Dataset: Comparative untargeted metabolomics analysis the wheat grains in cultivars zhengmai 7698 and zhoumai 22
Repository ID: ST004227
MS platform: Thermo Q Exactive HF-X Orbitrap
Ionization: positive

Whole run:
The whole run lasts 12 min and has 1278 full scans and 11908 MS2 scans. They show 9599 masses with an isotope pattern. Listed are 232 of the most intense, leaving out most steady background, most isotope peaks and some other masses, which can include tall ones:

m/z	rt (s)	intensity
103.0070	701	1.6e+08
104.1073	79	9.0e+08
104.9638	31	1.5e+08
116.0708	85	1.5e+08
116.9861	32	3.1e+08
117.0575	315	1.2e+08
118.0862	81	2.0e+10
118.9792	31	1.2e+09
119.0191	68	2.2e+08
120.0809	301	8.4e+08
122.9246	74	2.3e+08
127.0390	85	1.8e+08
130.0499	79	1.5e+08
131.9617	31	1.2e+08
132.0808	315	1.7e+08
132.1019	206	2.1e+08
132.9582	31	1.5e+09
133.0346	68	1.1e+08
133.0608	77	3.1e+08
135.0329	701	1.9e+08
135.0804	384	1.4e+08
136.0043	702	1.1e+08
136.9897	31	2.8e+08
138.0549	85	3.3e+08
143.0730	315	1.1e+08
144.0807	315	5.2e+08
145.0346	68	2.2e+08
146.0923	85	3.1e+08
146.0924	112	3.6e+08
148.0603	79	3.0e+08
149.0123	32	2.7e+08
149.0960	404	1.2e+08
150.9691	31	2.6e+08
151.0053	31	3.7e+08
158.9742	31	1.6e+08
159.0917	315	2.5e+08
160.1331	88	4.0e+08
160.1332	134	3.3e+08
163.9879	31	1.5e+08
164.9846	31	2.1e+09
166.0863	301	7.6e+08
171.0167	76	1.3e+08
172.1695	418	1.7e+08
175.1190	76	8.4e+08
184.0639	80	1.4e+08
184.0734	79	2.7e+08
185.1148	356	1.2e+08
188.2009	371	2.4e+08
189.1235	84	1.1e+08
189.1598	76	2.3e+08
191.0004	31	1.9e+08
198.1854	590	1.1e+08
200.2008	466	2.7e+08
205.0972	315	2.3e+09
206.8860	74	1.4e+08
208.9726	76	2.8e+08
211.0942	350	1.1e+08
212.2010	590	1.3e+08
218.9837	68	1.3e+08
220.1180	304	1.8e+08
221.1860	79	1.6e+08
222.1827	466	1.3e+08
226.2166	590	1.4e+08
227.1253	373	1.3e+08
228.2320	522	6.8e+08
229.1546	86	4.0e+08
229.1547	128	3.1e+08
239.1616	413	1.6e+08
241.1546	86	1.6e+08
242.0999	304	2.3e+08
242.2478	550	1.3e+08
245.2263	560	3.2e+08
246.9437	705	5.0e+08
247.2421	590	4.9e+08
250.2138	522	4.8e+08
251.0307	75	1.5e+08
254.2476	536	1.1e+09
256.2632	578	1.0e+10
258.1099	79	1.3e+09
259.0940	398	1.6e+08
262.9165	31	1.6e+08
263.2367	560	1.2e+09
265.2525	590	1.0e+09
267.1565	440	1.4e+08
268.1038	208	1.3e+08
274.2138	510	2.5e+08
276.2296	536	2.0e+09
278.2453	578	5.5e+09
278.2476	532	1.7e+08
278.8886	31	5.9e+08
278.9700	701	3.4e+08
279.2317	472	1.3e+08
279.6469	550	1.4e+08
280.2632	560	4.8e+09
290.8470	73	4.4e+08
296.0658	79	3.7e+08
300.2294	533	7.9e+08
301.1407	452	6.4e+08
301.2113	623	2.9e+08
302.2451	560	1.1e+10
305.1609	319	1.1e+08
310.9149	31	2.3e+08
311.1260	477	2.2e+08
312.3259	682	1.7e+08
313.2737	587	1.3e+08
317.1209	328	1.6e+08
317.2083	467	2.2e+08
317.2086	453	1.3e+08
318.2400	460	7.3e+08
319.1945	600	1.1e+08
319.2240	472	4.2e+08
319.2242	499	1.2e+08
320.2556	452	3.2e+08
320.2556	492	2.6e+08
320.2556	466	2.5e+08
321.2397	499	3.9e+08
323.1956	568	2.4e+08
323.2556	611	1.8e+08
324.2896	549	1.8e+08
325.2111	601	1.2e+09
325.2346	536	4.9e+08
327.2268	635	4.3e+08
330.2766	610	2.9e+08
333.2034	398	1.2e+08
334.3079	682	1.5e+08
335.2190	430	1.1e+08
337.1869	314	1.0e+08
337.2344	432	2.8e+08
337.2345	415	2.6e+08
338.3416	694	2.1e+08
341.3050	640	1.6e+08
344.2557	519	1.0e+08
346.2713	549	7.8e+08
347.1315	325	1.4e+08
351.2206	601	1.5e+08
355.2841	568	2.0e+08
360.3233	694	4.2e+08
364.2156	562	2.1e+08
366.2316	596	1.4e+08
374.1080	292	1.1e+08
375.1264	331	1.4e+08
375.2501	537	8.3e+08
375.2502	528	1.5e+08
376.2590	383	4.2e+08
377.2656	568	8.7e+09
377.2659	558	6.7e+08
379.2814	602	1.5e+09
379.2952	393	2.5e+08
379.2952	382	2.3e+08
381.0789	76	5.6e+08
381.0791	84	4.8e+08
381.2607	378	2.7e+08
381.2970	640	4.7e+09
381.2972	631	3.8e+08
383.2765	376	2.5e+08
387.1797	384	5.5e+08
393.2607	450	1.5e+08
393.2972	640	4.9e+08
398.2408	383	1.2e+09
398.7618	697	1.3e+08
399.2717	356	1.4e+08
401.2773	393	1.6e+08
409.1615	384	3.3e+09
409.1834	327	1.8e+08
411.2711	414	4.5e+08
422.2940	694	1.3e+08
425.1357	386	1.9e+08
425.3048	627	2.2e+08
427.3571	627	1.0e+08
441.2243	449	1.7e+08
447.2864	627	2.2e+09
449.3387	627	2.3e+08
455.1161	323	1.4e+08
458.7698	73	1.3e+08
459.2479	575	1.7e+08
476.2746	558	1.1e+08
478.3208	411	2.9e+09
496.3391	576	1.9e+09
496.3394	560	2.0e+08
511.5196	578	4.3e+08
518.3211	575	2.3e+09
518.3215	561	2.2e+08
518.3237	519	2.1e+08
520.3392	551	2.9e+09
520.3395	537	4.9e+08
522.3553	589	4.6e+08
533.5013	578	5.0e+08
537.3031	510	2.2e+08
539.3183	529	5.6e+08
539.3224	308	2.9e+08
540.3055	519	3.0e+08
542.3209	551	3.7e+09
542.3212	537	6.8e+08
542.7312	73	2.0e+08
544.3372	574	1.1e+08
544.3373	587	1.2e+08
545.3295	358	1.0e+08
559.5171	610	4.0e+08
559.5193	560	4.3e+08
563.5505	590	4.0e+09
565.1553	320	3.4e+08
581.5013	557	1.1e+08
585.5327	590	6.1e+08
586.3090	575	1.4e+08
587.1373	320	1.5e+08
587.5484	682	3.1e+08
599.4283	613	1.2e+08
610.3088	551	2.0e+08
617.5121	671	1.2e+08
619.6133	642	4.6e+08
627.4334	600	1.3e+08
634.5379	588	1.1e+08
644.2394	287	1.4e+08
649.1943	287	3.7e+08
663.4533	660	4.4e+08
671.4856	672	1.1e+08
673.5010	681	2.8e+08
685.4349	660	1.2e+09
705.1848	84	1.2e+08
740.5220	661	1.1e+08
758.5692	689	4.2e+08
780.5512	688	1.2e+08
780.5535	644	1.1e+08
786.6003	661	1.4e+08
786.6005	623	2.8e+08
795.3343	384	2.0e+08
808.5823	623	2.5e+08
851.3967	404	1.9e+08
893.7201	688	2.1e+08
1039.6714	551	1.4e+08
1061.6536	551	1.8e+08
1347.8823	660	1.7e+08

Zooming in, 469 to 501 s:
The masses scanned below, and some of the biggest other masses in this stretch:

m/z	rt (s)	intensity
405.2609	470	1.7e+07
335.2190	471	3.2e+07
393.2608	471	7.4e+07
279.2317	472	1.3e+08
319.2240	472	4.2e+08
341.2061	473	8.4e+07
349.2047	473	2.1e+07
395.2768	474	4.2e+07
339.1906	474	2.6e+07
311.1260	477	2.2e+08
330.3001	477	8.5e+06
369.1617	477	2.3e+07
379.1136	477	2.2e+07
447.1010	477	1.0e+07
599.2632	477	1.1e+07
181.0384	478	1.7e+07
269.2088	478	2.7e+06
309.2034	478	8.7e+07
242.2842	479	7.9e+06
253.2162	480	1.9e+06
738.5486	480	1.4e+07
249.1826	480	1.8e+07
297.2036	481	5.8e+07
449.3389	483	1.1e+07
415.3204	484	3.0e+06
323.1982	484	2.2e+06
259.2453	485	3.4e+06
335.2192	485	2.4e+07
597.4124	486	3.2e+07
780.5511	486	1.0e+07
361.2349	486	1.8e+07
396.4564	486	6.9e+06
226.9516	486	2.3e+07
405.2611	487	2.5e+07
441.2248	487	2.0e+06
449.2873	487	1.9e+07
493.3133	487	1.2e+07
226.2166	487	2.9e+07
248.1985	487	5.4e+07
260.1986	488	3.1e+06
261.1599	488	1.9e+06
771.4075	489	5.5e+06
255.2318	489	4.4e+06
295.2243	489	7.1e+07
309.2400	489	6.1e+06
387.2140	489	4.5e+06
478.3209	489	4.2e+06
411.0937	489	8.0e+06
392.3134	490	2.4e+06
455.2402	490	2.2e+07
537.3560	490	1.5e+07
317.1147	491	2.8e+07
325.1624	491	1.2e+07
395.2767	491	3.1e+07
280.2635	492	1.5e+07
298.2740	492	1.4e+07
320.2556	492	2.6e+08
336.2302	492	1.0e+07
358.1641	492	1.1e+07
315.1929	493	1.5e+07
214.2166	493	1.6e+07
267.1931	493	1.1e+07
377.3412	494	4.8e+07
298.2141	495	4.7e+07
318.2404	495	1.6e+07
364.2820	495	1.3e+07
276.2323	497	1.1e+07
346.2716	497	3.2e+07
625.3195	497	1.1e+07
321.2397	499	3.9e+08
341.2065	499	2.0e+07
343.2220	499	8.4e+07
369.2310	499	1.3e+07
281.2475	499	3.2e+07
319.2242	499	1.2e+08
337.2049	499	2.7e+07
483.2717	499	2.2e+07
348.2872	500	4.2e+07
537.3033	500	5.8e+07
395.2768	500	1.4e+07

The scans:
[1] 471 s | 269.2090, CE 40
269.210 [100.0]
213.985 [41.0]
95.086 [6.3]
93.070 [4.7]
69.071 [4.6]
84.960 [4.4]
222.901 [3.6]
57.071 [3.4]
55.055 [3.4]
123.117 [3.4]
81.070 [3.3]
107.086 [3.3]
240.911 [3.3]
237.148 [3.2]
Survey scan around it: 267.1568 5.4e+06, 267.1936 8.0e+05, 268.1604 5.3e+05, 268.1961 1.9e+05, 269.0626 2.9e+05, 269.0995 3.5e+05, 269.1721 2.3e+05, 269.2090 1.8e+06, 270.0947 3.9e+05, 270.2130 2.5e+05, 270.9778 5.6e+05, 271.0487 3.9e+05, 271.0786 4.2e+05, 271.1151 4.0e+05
Fragments with one fitting formula: 55.055 C4H7+. No formula scored well. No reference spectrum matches.

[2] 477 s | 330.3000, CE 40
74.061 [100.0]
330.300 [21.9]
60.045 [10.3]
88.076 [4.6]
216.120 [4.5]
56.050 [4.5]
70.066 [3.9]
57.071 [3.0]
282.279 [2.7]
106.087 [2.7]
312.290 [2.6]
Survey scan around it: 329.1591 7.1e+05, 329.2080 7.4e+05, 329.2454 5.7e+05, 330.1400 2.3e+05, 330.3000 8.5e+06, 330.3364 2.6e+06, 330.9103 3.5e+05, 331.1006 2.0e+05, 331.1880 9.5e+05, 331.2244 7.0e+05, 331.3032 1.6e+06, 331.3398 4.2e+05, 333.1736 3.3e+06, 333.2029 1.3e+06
Ion formula C19H40NO3+; adduct and structure open. Estimated probability 1.00.
Assigned peaks: m/z 330.300 C19H40NO3+ precursor | m/z 88.076 C4H10NO+ | m/z 74.061 C3H8NO+ | m/z 60.045 C2H6NO+ | m/z 56.050 C3H6N+

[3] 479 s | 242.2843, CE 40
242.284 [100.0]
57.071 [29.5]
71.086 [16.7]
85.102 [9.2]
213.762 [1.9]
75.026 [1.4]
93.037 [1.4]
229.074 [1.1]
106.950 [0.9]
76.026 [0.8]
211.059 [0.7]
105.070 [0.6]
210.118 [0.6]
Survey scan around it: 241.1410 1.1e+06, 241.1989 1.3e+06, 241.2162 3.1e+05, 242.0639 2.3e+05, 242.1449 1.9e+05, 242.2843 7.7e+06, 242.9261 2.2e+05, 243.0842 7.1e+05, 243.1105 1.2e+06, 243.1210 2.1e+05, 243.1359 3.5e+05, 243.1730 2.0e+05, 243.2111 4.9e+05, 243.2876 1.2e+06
Ion formula C16H36N+; adduct and structure open. Estimated probability 1.00.
Assigned peaks: m/z 242.284 C16H36N+ precursor | m/z 85.102 C6H13+ (C10H23N lost) | m/z 71.086 C5H11+ (C11H25N lost) | m/z 57.071 C4H9+ (C12H27N lost)

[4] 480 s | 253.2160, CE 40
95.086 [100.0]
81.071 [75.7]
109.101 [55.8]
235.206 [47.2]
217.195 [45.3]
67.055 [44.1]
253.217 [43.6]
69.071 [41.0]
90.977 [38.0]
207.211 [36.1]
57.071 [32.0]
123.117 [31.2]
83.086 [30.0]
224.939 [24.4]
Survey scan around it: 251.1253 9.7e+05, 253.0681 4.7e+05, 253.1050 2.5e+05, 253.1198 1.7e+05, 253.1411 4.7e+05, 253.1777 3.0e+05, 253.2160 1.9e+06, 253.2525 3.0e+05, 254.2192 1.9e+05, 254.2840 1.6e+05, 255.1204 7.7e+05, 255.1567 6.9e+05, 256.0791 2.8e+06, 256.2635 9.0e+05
Ion formula C16H29O2+; adduct and structure open. Estimated probability 1.00.
Assigned peaks: m/z 253.217 C16H29O2+ precursor | m/z 235.206 C16H27O+ (H2O lost) | m/z 207.211 C15H27+ (CH2O2 lost) | m/z 123.117 C9H15+ (C7H14O2 lost) | m/z 109.101 C8H13+ (C8H16O2 lost) | m/z 95.086 C7H11+ (C9H18O2 lost) | m/z 83.086 C6H11+ (C10H18O2 lost) | m/z 81.071 C6H9+ (C10H20O2 lost) | m/z 69.071 C5H9+ (C11H20O2 lost) | m/z 67.055 C5H7+ (C11H22O2 lost) | m/z 57.071 C4H9+ (C12H20O2 lost)

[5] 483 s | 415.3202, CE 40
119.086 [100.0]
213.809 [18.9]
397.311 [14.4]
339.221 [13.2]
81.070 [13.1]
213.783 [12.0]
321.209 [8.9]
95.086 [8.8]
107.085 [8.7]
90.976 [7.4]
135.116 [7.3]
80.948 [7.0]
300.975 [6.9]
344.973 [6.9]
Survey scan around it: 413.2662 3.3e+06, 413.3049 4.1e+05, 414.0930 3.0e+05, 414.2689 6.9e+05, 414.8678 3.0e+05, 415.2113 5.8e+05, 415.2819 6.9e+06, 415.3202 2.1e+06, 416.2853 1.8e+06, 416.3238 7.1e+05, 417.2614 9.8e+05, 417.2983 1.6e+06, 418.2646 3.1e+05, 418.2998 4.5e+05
Ion formula C27H43O3+; adduct and structure open. Estimated probability 0.99.
Chance of each structure: CCC1C(O)C2C(CC(O)C3(C)C(C(C)CC(C)C(=O)O)CCC23)C2(C)CCC(O)CC12 as [M+H-2H2O]+, p=20% | 3beta-hydroxycholest-5-en-7-one-26-al, CC(C=O)CCCC(C)C1CCC2C3C(=O)C=C4CC(O)CCC4(C)C3CCC12C as [M+H]+, p=8% | Calcitetrol, C=C1C(=CC=C2CCCC3(C)C2CCC3C(C)CCC(O)C(C)(C)O)CC(O)CC1O as [M+H-H2O]+, p=4% | other, p=68%
Assigned peaks: m/z 397.311 C27H41O2+ (H2O lost) | m/z 119.086 C9H11+ | m/z 107.085 C8H11+ | m/z 95.086 C7H11+ | m/z 81.070 C6H9+

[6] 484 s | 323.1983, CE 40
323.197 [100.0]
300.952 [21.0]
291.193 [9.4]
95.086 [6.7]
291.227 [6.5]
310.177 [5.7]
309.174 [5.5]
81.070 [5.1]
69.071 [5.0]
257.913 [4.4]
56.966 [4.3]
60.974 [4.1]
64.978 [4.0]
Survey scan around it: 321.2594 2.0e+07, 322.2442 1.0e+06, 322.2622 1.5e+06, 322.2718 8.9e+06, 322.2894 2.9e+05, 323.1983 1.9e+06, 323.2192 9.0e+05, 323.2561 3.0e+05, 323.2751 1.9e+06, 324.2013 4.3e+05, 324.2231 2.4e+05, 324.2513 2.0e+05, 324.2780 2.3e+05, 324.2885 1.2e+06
Fragments with one fitting formula: 95.086 C7H11+, 81.070 C6H9+, 69.071 C5H9+. No formula scored well. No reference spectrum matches. The spectrum may be mixed.

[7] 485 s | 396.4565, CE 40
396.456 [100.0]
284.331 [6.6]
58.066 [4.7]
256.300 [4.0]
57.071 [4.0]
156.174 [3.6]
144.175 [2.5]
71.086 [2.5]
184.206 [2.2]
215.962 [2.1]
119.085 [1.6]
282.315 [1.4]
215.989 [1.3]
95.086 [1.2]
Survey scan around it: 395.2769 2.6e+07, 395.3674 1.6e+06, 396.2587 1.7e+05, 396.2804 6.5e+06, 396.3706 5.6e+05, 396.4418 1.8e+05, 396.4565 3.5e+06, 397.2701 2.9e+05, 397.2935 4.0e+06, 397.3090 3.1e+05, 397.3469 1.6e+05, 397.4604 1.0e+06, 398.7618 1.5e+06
C27H58N+; most likely C27H58N as [M]+. No structure assigned. Estimated probability 0.94. The spectrum may be mixed.
Chance of each structure for C27H58N [M]+: decyl-methyl-dioctylazanium, CCCCCCCCCC[N+](C)(CCCCCCCC)CCCCCCCC, p=44% | other, p=56%
Assigned peaks: m/z 396.456 C27H58N+ precursor | m/z 256.300 C17H38N+ (C10H20 lost) | m/z 184.206 C12H26N+ | m/z 156.174 C10H22N+ | m/z 144.175 C9H22N+ | m/z 71.086 C5H11+ | m/z 58.066 C3H8N+ | m/z 57.071 C4H9+

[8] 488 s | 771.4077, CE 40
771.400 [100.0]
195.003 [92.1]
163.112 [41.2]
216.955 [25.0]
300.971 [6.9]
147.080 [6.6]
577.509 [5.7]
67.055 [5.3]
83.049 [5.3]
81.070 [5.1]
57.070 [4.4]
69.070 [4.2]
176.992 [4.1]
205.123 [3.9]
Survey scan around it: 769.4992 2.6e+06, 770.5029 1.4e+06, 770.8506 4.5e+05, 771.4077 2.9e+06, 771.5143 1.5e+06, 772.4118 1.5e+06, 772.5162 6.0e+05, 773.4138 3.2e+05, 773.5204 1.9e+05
Fragments with one fitting formula: 83.049 C5H7O+, 81.070 C6H9+, 67.055 C5H7+. No formula scored well. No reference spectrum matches.

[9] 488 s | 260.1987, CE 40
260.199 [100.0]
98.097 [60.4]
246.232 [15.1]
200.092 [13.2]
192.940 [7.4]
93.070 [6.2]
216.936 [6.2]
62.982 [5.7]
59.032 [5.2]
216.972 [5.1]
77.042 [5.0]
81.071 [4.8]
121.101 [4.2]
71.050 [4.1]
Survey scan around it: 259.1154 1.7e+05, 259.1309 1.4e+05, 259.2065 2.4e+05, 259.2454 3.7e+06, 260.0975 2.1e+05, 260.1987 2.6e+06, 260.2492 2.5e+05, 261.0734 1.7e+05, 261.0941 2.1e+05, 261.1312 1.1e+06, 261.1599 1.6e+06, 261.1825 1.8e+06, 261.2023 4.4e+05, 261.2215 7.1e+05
Fragments with one fitting formula: 121.101 C9H13+, 98.097 C6H12N+, 93.070 C7H9+, 81.071 C6H9+, 71.050 C4H7O+. No formula scored well. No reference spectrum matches.

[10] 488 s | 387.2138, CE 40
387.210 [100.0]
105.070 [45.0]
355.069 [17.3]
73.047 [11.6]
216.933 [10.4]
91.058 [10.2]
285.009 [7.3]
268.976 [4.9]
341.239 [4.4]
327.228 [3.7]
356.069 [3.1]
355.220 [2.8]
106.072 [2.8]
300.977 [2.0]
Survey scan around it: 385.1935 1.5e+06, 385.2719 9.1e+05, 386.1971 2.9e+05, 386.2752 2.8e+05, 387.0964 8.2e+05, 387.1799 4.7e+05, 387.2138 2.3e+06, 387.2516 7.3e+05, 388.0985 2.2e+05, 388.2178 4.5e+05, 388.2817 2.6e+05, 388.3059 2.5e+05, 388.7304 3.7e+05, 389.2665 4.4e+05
Reads as metal adduct ion. Estimated probability 0.89.

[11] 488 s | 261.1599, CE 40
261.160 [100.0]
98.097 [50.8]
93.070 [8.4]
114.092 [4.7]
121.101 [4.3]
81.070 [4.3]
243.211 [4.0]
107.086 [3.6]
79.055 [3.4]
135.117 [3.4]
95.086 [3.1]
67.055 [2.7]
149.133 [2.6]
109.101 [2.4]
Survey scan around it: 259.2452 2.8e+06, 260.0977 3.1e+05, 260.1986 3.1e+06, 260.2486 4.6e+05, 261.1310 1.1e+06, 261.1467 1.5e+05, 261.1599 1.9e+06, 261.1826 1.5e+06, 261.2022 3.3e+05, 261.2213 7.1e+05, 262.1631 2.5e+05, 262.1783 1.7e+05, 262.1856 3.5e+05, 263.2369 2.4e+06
C15H21N2O2+; most likely C15H20N2O2 as [M+H]+. No structure assigned. Estimated probability 0.77. The spectrum may be mixed.
Assigned peaks: m/z 261.160 C15H21N2O2+ precursor | m/z 149.133 C11H17+ (C4H4N2O2 lost) | m/z 135.117 C10H15+ (C5H6N2O2 lost) | m/z 121.101 C9H13+ (C6H8N2O2 lost) | m/z 114.092 C6H12NO+ (C9H9NO lost) | m/z 109.101 C8H13+ (C7H8N2O2 lost) | m/z 107.086 C8H11+ (C7H10N2O2 lost) | m/z 98.097 C6H12N+ (C9H9NO2 lost) | m/z 95.086 C7H11+ (C8H10N2O2 lost) | m/z 93.070 C7H9+ (C8H12N2O2 lost) | m/z 81.070 C6H9+ (C9H12N2O2 lost) | m/z 79.055 C6H7+ (C9H14N2O2 lost) | m/z 67.055 C5H7+ (C10H14N2O2 lost)

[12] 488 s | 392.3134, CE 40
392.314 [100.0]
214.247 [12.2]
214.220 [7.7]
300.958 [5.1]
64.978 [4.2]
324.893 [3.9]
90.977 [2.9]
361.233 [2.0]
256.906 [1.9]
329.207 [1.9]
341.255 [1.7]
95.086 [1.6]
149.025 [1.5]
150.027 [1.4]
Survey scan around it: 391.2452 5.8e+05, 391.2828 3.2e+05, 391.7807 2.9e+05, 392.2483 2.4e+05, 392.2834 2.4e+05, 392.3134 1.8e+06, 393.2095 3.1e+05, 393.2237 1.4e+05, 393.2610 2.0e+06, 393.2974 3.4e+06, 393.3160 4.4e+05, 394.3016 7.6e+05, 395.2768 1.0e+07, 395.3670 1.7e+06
Fragments with one fitting formula: 95.086 C7H11+. No formula scored well. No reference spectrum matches.

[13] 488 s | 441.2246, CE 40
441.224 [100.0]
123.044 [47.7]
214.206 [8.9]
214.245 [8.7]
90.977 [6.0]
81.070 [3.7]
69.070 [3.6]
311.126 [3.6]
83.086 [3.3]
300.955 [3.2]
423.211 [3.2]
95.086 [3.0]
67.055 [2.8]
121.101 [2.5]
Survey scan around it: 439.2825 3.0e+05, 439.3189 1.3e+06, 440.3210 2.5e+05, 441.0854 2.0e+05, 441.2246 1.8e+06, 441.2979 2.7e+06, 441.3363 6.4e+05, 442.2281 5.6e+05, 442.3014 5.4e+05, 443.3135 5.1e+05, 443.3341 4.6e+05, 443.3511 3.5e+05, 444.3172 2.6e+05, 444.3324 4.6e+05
Tentative composition C24H34NaO6+. Estimated probability 0.65. The spectrum may be mixed.
Assigned peaks: m/z 441.224 C24H34NaO6+ precursor | m/z 311.126 C17H20NaO4+ (C7H14O2 lost) | m/z 123.044 C7H7O2+ | m/z 121.101 C9H13+ | m/z 95.086 C7H11+ | m/z 83.086 C6H11+ | m/z 81.070 C6H9+ | m/z 69.070 C5H9+ | m/z 67.055 C5H7+

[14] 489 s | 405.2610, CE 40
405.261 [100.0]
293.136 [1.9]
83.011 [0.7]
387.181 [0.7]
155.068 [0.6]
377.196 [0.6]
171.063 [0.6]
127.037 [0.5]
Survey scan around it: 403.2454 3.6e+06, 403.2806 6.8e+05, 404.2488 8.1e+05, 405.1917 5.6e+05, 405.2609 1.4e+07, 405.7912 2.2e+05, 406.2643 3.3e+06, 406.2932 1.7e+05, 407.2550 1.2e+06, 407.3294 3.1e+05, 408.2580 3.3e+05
Tentatively Triton X-45(n=4), CC(C)(C)CC(C)(C)c1ccc(OCCOCCOCCOCCO)cc1 (C22H38O5, [M+Na]+). Estimated probability 0.55.
Chance of each structure for C22H38O5 [M+Na]+: Triton X-45(n=4), CC(C)(C)CC(C)(C)c1ccc(OCCOCCOCCOCCO)cc1, p=55% | other, p=45%
Assigned peaks: m/z 405.261 C22H38NaO5+ precursor | m/z 293.136 C14H22NaO5+ (C8H16 lost) | m/z 171.063 C6H12NaO4+ | m/z 155.068 C6H12NaO3+ | m/z 127.037 C4H8NaO3+ | m/z 83.011 C2H4NaO2+

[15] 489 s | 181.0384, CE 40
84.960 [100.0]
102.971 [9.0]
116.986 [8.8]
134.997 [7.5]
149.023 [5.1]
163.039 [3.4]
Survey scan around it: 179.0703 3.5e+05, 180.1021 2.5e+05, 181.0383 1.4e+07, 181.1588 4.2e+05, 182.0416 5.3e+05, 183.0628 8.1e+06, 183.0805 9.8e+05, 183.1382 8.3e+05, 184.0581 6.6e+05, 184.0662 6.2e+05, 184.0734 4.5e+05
Reads as inorganic or metal-containing ion. Estimated probability 0.80.

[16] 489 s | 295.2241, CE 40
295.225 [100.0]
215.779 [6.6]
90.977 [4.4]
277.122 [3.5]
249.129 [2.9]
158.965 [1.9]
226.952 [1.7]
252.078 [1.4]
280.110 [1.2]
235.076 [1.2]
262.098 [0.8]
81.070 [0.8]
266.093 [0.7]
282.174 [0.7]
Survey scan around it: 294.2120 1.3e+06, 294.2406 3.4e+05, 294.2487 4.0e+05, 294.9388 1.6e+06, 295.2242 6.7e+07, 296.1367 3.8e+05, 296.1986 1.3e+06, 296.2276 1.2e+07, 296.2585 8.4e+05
Fragments with one fitting formula: 81.070 C6H9+. No formula scored well. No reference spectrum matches.

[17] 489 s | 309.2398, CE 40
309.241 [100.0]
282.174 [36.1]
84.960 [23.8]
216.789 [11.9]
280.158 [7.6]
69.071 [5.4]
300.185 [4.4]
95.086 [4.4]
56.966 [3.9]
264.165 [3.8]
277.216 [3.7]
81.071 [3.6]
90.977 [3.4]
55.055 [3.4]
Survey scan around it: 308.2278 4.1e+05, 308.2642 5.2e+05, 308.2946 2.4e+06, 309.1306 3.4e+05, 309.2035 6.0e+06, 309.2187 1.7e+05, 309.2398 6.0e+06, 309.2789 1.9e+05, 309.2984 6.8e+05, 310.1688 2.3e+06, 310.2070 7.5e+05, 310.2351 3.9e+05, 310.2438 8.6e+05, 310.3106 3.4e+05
Tentative composition C17H34NaO3+. The spectrum may be mixed.

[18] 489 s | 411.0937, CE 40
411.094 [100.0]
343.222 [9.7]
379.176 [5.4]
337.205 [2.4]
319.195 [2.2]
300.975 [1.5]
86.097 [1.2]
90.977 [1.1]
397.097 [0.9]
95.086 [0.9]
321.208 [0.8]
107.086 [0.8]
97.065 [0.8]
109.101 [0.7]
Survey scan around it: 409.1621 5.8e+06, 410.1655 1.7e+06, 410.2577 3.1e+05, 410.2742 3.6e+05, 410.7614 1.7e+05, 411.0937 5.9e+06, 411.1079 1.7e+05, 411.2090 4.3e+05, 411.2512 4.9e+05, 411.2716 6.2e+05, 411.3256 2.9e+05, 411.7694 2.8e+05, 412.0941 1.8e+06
Fragments with one fitting formula: 109.101 C8H13+, 107.086 C8H11+, 97.065 C6H9O+, 95.086 C7H11+, 86.097 C5H12N+. No formula scored well. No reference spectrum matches.

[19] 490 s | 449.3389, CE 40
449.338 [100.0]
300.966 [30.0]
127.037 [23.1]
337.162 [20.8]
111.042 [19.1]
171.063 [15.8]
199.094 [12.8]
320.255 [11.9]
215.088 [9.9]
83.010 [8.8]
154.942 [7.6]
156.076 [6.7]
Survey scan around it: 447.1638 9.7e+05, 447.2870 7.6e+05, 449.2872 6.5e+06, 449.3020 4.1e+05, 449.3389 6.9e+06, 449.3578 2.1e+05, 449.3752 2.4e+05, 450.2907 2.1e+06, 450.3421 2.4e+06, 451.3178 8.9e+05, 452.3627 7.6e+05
Ion formula C29H46NaO2+; adduct and structure open. This ion alone may not settle the call. The spectrum may be mixed.

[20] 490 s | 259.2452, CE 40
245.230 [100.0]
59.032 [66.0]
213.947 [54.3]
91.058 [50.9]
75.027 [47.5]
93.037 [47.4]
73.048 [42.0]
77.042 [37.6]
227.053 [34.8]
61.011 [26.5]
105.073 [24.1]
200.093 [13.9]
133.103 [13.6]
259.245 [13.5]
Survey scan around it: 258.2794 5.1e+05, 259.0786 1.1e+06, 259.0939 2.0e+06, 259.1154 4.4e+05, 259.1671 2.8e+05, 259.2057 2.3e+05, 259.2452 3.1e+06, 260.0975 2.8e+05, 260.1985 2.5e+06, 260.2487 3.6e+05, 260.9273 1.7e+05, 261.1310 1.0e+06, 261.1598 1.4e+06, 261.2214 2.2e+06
No formula scored well. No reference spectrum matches. The spectrum may be mixed.

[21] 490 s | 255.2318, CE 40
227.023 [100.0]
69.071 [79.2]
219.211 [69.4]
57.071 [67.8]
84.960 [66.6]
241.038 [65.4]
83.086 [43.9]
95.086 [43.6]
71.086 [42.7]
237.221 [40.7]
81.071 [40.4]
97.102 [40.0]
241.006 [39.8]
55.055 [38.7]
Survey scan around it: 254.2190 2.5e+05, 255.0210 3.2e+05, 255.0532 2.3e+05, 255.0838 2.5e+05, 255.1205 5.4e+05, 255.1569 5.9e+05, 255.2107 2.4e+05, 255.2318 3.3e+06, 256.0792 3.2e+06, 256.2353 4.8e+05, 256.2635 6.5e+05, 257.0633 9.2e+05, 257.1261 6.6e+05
Ion formula C16H31O2+; adduct and structure open. Estimated probability 1.00.
Assigned peaks: m/z 237.221 C16H29O+ (H2O lost) | m/z 219.211 C16H27+ (2 H2O lost) | m/z 97.102 C7H13+ (C9H18O2 lost) | m/z 95.086 C7H11+ (C9H20O2 lost) | m/z 83.086 C6H11+ (C10H20O2 lost) | m/z 81.071 C6H9+ (C10H22O2 lost) | m/z 71.086 C5H11+ (C11H20O2 lost) | m/z 69.071 C5H9+ (C11H22O2 lost) | m/z 57.071 C4H9+ (C12H22O2 lost) | m/z 55.055 C4H7+

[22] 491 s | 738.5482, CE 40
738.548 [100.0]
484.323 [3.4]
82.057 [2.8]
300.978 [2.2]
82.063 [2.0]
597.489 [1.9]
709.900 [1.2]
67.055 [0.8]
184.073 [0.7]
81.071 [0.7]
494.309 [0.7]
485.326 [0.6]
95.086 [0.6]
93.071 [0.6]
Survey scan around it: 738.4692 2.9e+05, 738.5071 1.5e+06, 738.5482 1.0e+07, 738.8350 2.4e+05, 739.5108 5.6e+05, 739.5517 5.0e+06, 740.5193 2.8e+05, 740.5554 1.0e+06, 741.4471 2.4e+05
Tentative composition C40H77NNaO9+.

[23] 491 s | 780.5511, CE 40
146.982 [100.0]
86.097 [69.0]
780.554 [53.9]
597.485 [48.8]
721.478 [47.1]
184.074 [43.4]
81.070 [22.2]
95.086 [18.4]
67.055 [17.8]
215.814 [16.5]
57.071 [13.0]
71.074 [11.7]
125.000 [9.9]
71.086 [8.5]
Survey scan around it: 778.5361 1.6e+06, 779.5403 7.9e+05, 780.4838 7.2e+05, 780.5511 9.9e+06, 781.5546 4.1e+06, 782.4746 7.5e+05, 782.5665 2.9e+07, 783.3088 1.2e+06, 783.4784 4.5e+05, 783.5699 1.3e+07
C42H80NNaO8P+; most likely C42H80NO8P as [M+Na]+. No structure assigned. Estimated probability 0.89. Likely class: Glycerophospholipids.
Assigned peaks: m/z 780.554 C42H80NNaO8P+ precursor | m/z 721.478 C39H71NaO8P+ (C3H9N lost) | m/z 146.982 C2H5NaO4P+ | m/z 95.086 C7H11+ | m/z 86.097 C5H12N+ | m/z 81.070 C6H9+ | m/z 71.086 C5H11+ | m/z 67.055 C5H7+ | m/z 57.071 C4H9+

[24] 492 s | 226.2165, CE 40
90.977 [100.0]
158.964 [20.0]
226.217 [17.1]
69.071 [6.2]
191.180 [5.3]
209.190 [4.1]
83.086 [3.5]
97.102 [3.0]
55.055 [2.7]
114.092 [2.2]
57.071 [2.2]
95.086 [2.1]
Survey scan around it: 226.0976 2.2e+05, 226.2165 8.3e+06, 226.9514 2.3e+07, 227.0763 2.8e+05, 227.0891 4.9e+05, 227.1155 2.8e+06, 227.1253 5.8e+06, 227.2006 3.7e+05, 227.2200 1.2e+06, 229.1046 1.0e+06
Ion formula C14H28NO+; adduct and structure open. Much of the strong signal is not assigned to this ion. The spectrum may be mixed.

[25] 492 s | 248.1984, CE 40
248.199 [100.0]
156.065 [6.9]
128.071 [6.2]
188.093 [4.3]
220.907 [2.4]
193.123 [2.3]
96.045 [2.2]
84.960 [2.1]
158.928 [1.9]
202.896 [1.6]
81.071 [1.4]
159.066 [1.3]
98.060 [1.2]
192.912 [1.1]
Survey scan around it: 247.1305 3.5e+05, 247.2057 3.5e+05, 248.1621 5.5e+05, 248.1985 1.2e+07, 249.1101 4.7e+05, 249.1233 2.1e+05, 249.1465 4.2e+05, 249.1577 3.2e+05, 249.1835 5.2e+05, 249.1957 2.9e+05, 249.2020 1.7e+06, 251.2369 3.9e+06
Ion formula C14H27NNaO+; adduct and structure open. This ion alone may not settle the call.

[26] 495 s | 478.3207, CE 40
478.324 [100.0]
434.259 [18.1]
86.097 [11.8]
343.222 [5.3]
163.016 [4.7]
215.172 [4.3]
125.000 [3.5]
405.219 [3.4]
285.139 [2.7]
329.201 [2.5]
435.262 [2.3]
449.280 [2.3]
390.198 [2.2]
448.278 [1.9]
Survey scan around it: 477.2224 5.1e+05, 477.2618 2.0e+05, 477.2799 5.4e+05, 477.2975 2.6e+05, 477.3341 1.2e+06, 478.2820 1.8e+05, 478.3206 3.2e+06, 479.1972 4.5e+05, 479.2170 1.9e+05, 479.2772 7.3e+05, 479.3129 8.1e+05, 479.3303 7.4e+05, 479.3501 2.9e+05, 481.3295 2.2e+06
Tentatively CCN=C1C=CC(=C(c2ccc(N(CC)CC)cc2)c2ccc(N(CC)CC)cc2)c2ccccc21 (C33H39N3, [M+H]+). Estimated probability 0.69.
Chance of each structure for C33H39N3 [M+H]+: CCN=C1C=CC(=C(c2ccc(N(CC)CC)cc2)c2ccc(N(CC)CC)cc2)c2ccccc21, p=69% | other, p=31%
Assigned peaks: m/z 478.324 C33H40N3+ precursor | m/z 448.278 C31H34N3+ (C2H6 lost) | m/z 434.259 C30H32N3+ (C3H8 lost) | m/z 329.201 C23H25N2+ (C10H15N lost) | m/z 285.139 C20H17N2+ (C13H23N lost) | m/z 86.097 C5H12N+

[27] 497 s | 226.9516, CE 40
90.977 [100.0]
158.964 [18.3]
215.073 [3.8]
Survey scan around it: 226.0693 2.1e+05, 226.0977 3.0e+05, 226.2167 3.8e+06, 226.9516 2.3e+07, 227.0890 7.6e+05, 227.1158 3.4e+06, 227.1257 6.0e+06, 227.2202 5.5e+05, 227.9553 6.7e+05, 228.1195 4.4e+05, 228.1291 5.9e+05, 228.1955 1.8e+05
Reads as salt cluster ion. Estimated probability 0.97.

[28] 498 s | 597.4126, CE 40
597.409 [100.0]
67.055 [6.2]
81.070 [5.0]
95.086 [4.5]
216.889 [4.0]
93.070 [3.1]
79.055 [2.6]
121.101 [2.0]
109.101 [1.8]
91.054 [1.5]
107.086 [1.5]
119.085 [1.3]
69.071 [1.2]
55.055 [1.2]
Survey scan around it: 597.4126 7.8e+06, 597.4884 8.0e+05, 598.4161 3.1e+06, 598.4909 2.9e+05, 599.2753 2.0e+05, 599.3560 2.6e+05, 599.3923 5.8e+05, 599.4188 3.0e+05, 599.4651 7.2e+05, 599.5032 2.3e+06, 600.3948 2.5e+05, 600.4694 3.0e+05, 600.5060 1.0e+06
Fragments with one fitting formula: 109.101 C8H13+, 107.086 C8H11+, 95.086 C7H11+, 93.070 C7H9+, 91.054 C7H7+, 81.070 C6H9+, 79.055 C6H7+, 69.071 C5H9+, 67.055 C5H7+, 55.055 C4H7+. Commonly read as 91.054 (benzyl or tropylium), though other structures fit. No formula scored well. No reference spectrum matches.

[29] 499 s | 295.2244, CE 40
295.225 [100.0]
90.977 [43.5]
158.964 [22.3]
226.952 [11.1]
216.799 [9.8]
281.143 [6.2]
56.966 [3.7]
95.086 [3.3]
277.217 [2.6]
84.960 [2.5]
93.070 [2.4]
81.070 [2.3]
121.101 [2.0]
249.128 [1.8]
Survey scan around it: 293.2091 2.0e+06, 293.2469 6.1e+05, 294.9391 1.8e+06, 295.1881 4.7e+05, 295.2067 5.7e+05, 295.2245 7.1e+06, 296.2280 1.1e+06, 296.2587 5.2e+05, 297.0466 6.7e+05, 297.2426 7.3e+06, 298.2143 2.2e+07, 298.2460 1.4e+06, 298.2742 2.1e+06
Fragments with one fitting formula: 93.070 C7H9+, 81.070 C6H9+. No formula scored well. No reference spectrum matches.

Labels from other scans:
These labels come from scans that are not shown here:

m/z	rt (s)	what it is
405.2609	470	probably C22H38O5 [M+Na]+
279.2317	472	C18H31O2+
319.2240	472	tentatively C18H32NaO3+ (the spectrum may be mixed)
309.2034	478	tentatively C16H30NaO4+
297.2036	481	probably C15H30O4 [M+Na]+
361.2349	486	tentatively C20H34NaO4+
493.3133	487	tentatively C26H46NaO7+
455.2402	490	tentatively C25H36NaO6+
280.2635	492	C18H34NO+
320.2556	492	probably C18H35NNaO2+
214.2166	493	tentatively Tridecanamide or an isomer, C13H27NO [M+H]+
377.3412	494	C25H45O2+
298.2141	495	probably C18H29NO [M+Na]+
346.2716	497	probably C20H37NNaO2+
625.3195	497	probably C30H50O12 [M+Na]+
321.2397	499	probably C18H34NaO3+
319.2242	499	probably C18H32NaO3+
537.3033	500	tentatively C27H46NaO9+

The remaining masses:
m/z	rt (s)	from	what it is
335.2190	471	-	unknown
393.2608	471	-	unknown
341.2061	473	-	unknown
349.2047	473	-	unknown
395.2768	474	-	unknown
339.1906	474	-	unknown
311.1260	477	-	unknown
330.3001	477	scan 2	C19H40NO3+
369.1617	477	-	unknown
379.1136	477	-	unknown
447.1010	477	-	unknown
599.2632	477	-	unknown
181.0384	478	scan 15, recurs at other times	probably an inorganic or metal-containing ion (perhaps background, or a peak's tail)
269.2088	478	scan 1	unknown
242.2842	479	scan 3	C16H36N+
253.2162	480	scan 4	C16H29O2+
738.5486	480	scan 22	tentatively C40H77NNaO9+
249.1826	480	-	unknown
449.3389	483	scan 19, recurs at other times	probably C29H46NaO2+ (the spectrum may be mixed) (perhaps background, or a peak's tail)
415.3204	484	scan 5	C27H43O3+
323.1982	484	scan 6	unknown
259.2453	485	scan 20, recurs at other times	unknown (perhaps background, or a peak's tail)
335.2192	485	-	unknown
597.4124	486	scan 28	unknown
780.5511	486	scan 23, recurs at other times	probably C42H80NO8P [M+Na]+ (perhaps background, or a peak's tail)
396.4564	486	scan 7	probably C27H58N [M]+ (the spectrum may be mixed)
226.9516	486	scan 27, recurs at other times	probably a salt cluster ion (perhaps background, or a peak's tail)
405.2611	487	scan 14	tentatively Triton X-45(n=4), C22H38O5 [M+Na]+, usually a lab contaminant
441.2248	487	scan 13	tentatively C24H34NaO6+ (the spectrum may be mixed)
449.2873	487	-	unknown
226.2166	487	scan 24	probably C14H28NO+ (the spectrum may be mixed)
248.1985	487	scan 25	probably C14H27NNaO+
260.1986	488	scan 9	unknown
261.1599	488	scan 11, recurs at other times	probably C15H20N2O2 [M+H]+ (the spectrum may be mixed) (perhaps background, or a peak's tail)
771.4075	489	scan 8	unknown
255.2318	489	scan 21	C16H31O2+
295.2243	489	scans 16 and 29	unknown
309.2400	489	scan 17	tentatively C17H34NaO3+ (the spectrum may be mixed)
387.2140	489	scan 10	probably a metal adduct ion
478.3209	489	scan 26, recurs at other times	tentatively CCN=C1C=CC(=C(c2ccc(N(CC)CC)cc2)c2ccc(N(CC)CC)cc2)c2ccccc21, C33H39N3 [M+H]+, usually a lab contaminant (perhaps background, or a peak's tail)
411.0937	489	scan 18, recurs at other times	unknown (perhaps background, or a peak's tail)
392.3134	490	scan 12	unknown
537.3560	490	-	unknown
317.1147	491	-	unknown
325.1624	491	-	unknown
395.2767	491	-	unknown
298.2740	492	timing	probably [M+H]+ of the molecule that gives 320.2556 (C18H35NO2)
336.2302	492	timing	probably [M+K]+ of the molecule that gives 320.2556 (C18H35NO2)
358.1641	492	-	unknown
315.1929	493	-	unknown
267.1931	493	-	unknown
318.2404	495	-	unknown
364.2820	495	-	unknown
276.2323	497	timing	probably [M+H]+ of the molecule that gives 298.2141 (C18H29NO)
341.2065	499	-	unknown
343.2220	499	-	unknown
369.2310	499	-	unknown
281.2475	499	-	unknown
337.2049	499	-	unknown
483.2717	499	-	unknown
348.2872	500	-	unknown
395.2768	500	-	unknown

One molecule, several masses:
- At 492 s, 3 masses probably come from one molecule, C18H35NO2: 320.2556 [M+Na]+, 298.2740 [M+H]+ and 336.2302 [M+K]+.
- At 495 s, 2 masses probably come from one molecule, C18H29NO: 298.2141 [M+Na]+ and 276.2323 [M+H]+.